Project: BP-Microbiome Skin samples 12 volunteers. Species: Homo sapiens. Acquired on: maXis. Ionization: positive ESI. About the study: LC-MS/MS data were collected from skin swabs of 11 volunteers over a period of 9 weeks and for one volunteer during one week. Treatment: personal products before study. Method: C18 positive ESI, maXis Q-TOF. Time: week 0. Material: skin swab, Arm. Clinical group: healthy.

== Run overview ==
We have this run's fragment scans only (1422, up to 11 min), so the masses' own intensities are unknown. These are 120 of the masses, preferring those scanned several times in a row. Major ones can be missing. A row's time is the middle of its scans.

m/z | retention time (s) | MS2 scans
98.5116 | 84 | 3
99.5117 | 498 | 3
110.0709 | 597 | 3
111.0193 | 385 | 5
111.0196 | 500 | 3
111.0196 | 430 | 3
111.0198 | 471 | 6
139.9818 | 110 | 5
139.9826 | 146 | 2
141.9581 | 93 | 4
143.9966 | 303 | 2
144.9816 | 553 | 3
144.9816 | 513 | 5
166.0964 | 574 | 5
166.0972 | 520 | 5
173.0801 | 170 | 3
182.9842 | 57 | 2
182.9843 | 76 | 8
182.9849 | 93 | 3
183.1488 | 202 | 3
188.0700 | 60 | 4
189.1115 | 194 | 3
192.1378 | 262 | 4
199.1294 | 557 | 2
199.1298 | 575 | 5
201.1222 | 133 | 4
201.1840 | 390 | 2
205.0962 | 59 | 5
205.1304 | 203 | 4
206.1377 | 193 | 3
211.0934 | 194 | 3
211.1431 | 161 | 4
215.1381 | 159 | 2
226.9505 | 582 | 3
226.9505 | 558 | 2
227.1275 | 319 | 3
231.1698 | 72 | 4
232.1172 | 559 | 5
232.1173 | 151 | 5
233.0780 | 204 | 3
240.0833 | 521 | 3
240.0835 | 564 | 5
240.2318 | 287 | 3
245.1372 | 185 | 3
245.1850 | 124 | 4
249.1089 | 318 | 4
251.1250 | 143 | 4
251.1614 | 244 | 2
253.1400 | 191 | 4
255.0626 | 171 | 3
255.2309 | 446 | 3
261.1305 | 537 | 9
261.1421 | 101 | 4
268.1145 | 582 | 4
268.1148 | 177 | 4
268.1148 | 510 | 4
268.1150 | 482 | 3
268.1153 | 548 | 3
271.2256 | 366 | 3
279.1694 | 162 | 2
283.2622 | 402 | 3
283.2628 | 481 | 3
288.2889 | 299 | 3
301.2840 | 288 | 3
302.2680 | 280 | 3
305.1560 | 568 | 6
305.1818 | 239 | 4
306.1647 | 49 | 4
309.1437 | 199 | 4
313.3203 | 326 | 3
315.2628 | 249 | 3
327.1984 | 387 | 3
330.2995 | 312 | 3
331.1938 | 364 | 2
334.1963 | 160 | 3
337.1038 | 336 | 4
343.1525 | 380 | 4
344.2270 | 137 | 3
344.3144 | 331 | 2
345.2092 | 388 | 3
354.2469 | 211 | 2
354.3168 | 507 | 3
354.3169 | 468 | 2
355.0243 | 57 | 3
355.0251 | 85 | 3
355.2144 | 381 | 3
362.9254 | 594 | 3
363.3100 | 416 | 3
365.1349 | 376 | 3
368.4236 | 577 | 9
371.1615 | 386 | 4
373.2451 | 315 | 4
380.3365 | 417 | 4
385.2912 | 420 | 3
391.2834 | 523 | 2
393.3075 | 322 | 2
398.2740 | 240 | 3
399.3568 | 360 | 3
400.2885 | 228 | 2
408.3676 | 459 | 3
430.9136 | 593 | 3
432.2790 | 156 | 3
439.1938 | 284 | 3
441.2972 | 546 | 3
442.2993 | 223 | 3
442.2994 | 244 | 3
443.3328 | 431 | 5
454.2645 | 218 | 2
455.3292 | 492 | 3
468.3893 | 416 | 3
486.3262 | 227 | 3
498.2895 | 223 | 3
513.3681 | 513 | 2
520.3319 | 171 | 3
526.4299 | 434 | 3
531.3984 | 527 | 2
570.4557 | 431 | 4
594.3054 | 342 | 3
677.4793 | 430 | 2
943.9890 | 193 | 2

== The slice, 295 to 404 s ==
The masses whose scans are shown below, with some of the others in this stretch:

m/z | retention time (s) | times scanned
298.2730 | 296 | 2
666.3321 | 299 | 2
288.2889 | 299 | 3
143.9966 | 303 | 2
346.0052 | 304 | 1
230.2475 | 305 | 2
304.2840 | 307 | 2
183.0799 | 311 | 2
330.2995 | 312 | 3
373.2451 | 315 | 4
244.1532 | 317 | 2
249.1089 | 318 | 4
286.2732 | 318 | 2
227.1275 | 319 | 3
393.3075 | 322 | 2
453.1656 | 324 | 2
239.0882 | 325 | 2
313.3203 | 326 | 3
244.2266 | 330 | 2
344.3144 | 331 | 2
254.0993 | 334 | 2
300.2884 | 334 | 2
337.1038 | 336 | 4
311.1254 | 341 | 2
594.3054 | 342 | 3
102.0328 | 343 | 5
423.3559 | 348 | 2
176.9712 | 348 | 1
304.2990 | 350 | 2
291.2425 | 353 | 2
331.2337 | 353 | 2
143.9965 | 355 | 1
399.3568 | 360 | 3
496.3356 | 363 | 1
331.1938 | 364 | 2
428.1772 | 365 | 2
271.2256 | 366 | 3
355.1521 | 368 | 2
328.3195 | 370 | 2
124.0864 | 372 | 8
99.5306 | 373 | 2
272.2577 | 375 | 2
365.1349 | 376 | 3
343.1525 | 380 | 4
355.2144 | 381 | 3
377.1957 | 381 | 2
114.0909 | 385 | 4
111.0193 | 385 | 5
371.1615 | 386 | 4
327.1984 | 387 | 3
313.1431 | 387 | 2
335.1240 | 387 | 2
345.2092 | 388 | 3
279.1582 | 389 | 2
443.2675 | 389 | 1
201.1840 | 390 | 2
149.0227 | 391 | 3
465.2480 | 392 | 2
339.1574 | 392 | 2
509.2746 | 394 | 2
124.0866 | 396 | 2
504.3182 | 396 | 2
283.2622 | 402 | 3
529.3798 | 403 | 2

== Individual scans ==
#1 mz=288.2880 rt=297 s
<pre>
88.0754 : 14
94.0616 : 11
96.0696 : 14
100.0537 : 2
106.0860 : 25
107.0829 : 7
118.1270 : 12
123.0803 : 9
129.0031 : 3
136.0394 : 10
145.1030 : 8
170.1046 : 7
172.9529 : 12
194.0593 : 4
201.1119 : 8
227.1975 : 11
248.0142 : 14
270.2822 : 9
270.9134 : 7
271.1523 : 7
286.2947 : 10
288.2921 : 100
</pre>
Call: By mass alone: 106.0860 C4H12NO2+, 88.0754 C4H10NO+.

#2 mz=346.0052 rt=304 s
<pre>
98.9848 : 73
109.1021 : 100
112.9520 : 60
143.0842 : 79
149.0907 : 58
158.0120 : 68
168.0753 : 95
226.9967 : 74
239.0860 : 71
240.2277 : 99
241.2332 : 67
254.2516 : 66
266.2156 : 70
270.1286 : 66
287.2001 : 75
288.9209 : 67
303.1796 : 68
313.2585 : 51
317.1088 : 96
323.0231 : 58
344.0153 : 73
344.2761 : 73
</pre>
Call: By mass alone: 109.1021 C8H13+.

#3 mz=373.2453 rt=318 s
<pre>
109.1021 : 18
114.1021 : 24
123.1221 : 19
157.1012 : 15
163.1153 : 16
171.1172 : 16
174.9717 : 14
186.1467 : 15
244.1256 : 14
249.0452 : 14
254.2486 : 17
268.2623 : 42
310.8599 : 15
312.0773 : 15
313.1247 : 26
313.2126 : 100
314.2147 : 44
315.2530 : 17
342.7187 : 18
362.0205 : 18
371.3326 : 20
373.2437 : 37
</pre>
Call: By mass alone: 171.1172 C13H15+, 157.1012 C12H13+, 109.1021 C8H13+.

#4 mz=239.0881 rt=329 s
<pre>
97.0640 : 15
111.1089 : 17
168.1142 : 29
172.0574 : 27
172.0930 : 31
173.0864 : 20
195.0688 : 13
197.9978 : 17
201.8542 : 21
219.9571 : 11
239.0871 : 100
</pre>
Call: Ion formula probably C6H12N6NaO3+. This ion alone may not settle the call.

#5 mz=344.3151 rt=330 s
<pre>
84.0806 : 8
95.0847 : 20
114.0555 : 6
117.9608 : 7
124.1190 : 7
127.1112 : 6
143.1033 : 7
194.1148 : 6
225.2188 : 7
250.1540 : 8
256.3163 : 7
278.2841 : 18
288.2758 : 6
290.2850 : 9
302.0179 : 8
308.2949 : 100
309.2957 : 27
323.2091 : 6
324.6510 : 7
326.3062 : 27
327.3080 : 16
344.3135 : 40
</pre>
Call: Ion formula C20H42NO3+; adduct and structure open.
Fragment ions: m/z 344.3135 C20H42NO3+ (precursor); m/z 326.3062 C20H40NO2+ loss of H2O; m/z 308.2949 C20H38NO+ loss of 2 H2O; m/z 290.2850 C20H36N+ loss of 3 H2O; m/z 278.2841 C19H36N+; m/z 127.1112 C8H15O+; m/z 114.0555 C5H8NO2+; m/z 95.0847 C7H11+; m/z 84.0806 C5H10N+

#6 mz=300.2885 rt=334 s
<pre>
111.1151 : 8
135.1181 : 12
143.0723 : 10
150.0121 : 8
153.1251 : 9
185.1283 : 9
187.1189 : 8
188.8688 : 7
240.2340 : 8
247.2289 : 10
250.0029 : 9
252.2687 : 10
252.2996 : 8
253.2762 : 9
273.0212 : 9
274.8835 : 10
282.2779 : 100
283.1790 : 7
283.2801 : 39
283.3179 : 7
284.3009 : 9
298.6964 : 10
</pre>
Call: Ion formula C18H38NO2+; adduct and structure open.
Fragment ions: m/z 282.2779 C18H36NO+ loss of H2O; m/z 252.2687 C17H34N+ loss of CH4O2; m/z 240.2340 C15H30NO+ loss of C3H8O; m/z 135.1181 C10H15+

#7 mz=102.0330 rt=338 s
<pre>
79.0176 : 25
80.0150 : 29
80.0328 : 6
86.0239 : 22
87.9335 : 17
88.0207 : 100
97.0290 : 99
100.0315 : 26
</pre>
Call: No confident match or formula.

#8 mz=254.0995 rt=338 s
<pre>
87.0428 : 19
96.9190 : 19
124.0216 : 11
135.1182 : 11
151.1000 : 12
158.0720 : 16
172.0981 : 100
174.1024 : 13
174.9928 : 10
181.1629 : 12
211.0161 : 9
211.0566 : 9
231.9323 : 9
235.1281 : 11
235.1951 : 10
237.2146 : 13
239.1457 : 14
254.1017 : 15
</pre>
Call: Likely formula C10H17NO5 ([M+Na]+, ion C10H17NNaO5+). Likely class: Carboxylic acids and derivatives. This ion alone may not settle the call.
Fragment ions: m/z 254.1017 C10H17NNaO5+ (precursor); m/z 211.0566 C8H12NaO5+ loss of C2H5N; m/z 172.0981 C8H14NO3+ loss of C2H3NaO2; m/z 87.0428 C4H7O2+

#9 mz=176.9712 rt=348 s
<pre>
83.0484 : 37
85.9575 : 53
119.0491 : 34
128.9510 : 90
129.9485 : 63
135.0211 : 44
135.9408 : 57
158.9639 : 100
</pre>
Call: Ion formula probably CH7O6P2+.

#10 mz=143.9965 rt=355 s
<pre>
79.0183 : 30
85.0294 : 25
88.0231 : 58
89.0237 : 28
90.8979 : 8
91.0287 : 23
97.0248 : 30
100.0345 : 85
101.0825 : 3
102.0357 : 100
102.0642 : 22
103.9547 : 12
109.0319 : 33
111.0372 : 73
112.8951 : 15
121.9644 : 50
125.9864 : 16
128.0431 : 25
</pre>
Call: Mass differences fit H2O to 125.9864. By mass alone: 79.0183 C5H3O+.

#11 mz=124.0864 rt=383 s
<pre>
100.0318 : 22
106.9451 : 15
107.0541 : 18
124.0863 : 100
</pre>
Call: Ion formula probably C6H10N3+. A better scan would help confirm this.

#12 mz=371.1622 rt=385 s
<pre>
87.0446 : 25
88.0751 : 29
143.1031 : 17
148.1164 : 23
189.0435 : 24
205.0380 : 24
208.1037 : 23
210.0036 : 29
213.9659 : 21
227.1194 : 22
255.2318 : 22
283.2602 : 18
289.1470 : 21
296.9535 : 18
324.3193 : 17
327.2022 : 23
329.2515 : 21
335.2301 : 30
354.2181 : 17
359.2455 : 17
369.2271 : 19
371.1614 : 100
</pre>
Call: By mass alone: 88.0751 C4H10NO+, 87.0446 C4H7O2+.

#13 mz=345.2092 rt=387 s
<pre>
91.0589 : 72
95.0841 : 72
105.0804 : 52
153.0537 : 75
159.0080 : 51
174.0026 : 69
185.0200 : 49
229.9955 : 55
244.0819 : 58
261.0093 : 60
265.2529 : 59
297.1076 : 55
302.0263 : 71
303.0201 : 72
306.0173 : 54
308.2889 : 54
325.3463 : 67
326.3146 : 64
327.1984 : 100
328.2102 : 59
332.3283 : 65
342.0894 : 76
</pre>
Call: Mass differences fit H2O to 327.1984, SO3 to 265.2529.

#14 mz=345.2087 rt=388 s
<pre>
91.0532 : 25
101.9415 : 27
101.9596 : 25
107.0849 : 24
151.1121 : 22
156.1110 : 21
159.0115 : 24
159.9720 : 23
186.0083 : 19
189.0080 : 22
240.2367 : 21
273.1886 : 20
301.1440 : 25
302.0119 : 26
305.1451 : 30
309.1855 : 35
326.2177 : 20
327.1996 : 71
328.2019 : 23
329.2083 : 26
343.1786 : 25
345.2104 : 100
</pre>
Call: Mass differences fit H2O to 327.1996, 2 H2O to 309.1855.

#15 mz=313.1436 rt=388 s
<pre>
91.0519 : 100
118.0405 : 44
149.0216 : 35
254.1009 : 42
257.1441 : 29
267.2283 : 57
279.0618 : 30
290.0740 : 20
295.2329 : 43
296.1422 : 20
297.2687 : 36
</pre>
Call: Ion formula probably C19H21O4+. Much of the strong signal is not assigned to this ion.

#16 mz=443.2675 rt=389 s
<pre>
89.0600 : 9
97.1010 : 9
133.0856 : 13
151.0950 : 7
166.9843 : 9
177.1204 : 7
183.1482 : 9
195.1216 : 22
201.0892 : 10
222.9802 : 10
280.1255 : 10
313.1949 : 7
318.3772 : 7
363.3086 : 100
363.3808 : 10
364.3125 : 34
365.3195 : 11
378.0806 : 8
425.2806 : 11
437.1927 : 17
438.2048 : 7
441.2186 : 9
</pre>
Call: Tentatively CCCCCCCCCCCCOCCOCCOCCOCCOS(=O)(=O)O or a related isomer (C20H42O8S, [M+H]+). A better scan would help confirm this.
Fragment ions: m/z 363.3086 C20H43O5+ loss of SO3; m/z 201.0892 C13H13O2+; m/z 151.0950 C6H15O4+; m/z 133.0856 C6H13O3+; m/z 97.1010 C7H13+; m/z 89.0600 C4H9O2+

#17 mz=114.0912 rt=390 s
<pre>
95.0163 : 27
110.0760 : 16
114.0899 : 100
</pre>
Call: Ion formula probably C6H12NO+. A better scan would help confirm this.

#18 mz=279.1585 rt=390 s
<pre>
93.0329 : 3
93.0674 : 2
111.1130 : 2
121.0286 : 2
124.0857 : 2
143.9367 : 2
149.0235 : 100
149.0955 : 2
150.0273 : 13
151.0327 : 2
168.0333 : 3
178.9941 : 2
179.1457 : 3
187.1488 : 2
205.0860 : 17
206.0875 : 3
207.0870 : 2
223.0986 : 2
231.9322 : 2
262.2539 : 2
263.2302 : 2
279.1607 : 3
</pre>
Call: Likely formula C16H22O4 ([M+H]+, ion C16H23O4+). Likely class: Benzene and substituted derivatives. A better scan would help confirm this.
Fragment ions: m/z 279.1607 C16H23O4+ (precursor); m/z 205.0860 C12H13O3+ loss of C4H10O; m/z 149.0235 C8H5O3+
Candidates for C16H22O4 [M+H]+, with the chance of each: Dibutyl phthalate, CCCCOC(=O)c1ccccc1C(=O)OCCCC 0.16; Diisobutyl phthalate, CC(C)COC(=O)c1ccccc1C(=O)OCC(C)C 0.05; Octyl hydrogen phthalate, CCCCCCCCOC(=O)c1ccccc1C(=O)O 0.04; something else 0.75

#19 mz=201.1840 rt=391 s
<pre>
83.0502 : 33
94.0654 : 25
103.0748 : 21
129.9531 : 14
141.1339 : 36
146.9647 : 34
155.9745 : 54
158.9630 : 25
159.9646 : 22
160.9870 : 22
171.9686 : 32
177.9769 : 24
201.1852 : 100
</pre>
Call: Ion formula C12H25O2+; adduct and structure open. A better scan would help confirm this. Much of the strong signal is not assigned to this ion.

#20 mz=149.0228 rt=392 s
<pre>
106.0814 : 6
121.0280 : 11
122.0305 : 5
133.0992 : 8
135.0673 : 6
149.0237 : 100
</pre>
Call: Ion formula probably C8H5O3+.

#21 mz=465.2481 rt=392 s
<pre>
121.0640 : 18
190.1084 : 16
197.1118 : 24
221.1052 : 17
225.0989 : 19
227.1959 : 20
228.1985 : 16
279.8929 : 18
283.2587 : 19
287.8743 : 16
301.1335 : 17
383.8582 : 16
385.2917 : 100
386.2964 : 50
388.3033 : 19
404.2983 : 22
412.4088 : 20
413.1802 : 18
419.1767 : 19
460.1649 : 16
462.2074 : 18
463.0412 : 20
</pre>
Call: Appears at about the same time as scan 16, and the two masses fit one molecule, C20H42O8S, as [M+H]+ there and [M+Na]+ here. The ion is then C20H42NaO8S+.

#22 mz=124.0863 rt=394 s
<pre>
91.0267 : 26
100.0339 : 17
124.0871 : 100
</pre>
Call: Ion formula probably C6H10N3+. A better scan would help confirm this.

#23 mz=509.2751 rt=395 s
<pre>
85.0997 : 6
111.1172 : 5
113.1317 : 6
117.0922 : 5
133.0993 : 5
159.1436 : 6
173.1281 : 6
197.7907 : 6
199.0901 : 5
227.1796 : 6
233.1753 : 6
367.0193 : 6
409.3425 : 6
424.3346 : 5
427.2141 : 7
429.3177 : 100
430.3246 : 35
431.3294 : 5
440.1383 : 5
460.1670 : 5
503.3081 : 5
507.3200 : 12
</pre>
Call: Mass differences fit SO3 to 429.3177. By mass alone: 117.0922 C6H13O2+, 113.1317 C8H17+, 111.1172 C8H15+, 85.0997 C6H13+.

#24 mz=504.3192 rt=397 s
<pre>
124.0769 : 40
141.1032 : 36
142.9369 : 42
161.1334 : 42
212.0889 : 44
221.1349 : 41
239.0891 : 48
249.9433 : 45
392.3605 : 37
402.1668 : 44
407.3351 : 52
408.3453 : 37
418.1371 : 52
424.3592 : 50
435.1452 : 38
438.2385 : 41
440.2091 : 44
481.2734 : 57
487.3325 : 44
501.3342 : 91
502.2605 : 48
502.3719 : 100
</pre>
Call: Ion formula probably C22H50NO9S+. A better scan would help confirm this. Much of the strong signal is not assigned to this ion.

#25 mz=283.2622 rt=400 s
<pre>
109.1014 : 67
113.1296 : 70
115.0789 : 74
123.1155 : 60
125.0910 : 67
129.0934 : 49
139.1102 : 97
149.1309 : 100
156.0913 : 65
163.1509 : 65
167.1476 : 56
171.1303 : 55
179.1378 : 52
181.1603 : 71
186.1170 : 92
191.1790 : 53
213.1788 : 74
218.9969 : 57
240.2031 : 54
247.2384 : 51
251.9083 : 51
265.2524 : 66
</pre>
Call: Mass differences fit H2O to 265.2524. By mass alone: 109.1014 C8H13+.

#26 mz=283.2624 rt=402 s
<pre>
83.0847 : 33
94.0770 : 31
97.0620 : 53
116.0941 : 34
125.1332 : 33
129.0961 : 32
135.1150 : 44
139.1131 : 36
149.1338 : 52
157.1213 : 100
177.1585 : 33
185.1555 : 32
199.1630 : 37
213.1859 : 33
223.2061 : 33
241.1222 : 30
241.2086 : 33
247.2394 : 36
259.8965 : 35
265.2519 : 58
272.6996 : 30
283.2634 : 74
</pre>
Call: Ion formula probably C18H35O2+. Much of the strong signal is not assigned to this ion.

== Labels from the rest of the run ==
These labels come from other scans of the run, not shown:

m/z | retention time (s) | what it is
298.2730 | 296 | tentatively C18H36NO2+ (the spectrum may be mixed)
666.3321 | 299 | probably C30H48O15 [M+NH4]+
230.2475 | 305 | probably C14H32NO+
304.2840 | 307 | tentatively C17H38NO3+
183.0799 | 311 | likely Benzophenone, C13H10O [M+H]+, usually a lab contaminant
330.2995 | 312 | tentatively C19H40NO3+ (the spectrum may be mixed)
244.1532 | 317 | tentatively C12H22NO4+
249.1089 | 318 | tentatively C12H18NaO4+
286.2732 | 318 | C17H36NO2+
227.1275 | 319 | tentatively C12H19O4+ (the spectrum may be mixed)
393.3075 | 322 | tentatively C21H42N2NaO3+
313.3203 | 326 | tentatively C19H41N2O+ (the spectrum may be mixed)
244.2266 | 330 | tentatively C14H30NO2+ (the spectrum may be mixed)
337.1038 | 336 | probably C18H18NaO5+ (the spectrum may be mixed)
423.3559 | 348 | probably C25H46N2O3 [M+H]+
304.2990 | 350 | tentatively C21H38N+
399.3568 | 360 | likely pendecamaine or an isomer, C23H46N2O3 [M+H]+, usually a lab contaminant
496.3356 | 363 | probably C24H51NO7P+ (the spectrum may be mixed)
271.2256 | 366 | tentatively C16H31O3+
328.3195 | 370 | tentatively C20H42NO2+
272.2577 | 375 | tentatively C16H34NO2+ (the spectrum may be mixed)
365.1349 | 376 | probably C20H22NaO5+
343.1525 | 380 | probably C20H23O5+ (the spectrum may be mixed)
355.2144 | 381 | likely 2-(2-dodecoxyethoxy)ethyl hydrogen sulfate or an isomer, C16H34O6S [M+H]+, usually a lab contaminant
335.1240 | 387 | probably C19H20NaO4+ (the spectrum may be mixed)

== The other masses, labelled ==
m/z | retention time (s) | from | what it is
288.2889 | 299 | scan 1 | unassigned
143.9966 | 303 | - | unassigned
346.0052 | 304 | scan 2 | unassigned
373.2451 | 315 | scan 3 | unassigned
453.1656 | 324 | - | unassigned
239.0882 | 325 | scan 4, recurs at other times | tentatively C6H12N6NaO3+ (perhaps background, or a peak's tail)
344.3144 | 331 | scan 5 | C20H42NO3+
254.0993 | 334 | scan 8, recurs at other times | probably C10H17NO5 [M+Na]+ (perhaps background, or a peak's tail)
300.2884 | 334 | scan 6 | C18H38NO2+
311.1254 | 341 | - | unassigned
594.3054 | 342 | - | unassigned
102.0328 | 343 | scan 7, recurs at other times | unassigned (perhaps background, or a peak's tail)
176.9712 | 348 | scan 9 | tentatively CH7O6P2+
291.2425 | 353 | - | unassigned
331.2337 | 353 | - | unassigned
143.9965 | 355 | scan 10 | unassigned
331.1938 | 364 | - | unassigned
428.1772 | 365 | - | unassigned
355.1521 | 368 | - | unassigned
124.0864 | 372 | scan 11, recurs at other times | tentatively C6H10N3+ (perhaps background, or a peak's tail)
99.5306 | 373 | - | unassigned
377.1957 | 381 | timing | probably [M+Na]+ of the molecule that gives 355.2144 (likely 2-(2-dodecoxyethoxy)ethyl hydrogen sulfate or an isomer), usually a lab contaminant
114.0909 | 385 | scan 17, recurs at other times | tentatively C6H12NO+ (perhaps background, or a peak's tail)
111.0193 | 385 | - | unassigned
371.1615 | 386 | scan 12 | unassigned
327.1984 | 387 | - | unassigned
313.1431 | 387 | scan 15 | tentatively C19H21O4+ (the spectrum may be mixed)
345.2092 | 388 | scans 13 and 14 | unassigned
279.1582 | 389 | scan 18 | probably C16H22O4 [M+H]+
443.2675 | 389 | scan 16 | tentatively CCCCCCCCCCCCOCCOCCOCCOCCOS(=O)(=O)O or an isomer, C20H42O8S [M+H]+, usually a lab contaminant
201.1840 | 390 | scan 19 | probably C12H25O2+ (the spectrum may be mixed)
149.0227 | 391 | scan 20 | tentatively C8H5O3+
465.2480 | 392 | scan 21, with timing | probably [M+Na]+ of the molecule that gives 443.2675 (tentatively CCCCCCCCCCCCOCCOCCOCCOCCOS(=O)(=O)O or an isomer), usually a lab contaminant
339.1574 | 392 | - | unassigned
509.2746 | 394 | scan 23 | unassigned
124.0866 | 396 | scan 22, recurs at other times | tentatively C6H10N3+ (perhaps background, or a peak's tail)
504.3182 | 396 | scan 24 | tentatively C22H50NO9S+ (the spectrum may be mixed)
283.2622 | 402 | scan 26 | tentatively C18H35O2+ (the spectrum may be mixed)
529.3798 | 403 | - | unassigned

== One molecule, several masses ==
- At 381 s, 2 masses probably come from one molecule, likely 2-(2-dodecoxyethoxy)ethyl hydrogen sulfate or an isomer (C16H34O6S), usually a lab contaminant: 355.2144 [M+H]+ and 377.1957 [M+Na]+.
- At 389 s, 2 masses probably come from one molecule, tentatively CCCCCCCCCCCCOCCOCCOCCOCCOS(=O)(=O)O or an isomer (C20H42O8S), usually a lab contaminant: 443.2675 [M+H]+ and 465.2480 [M+Na]+.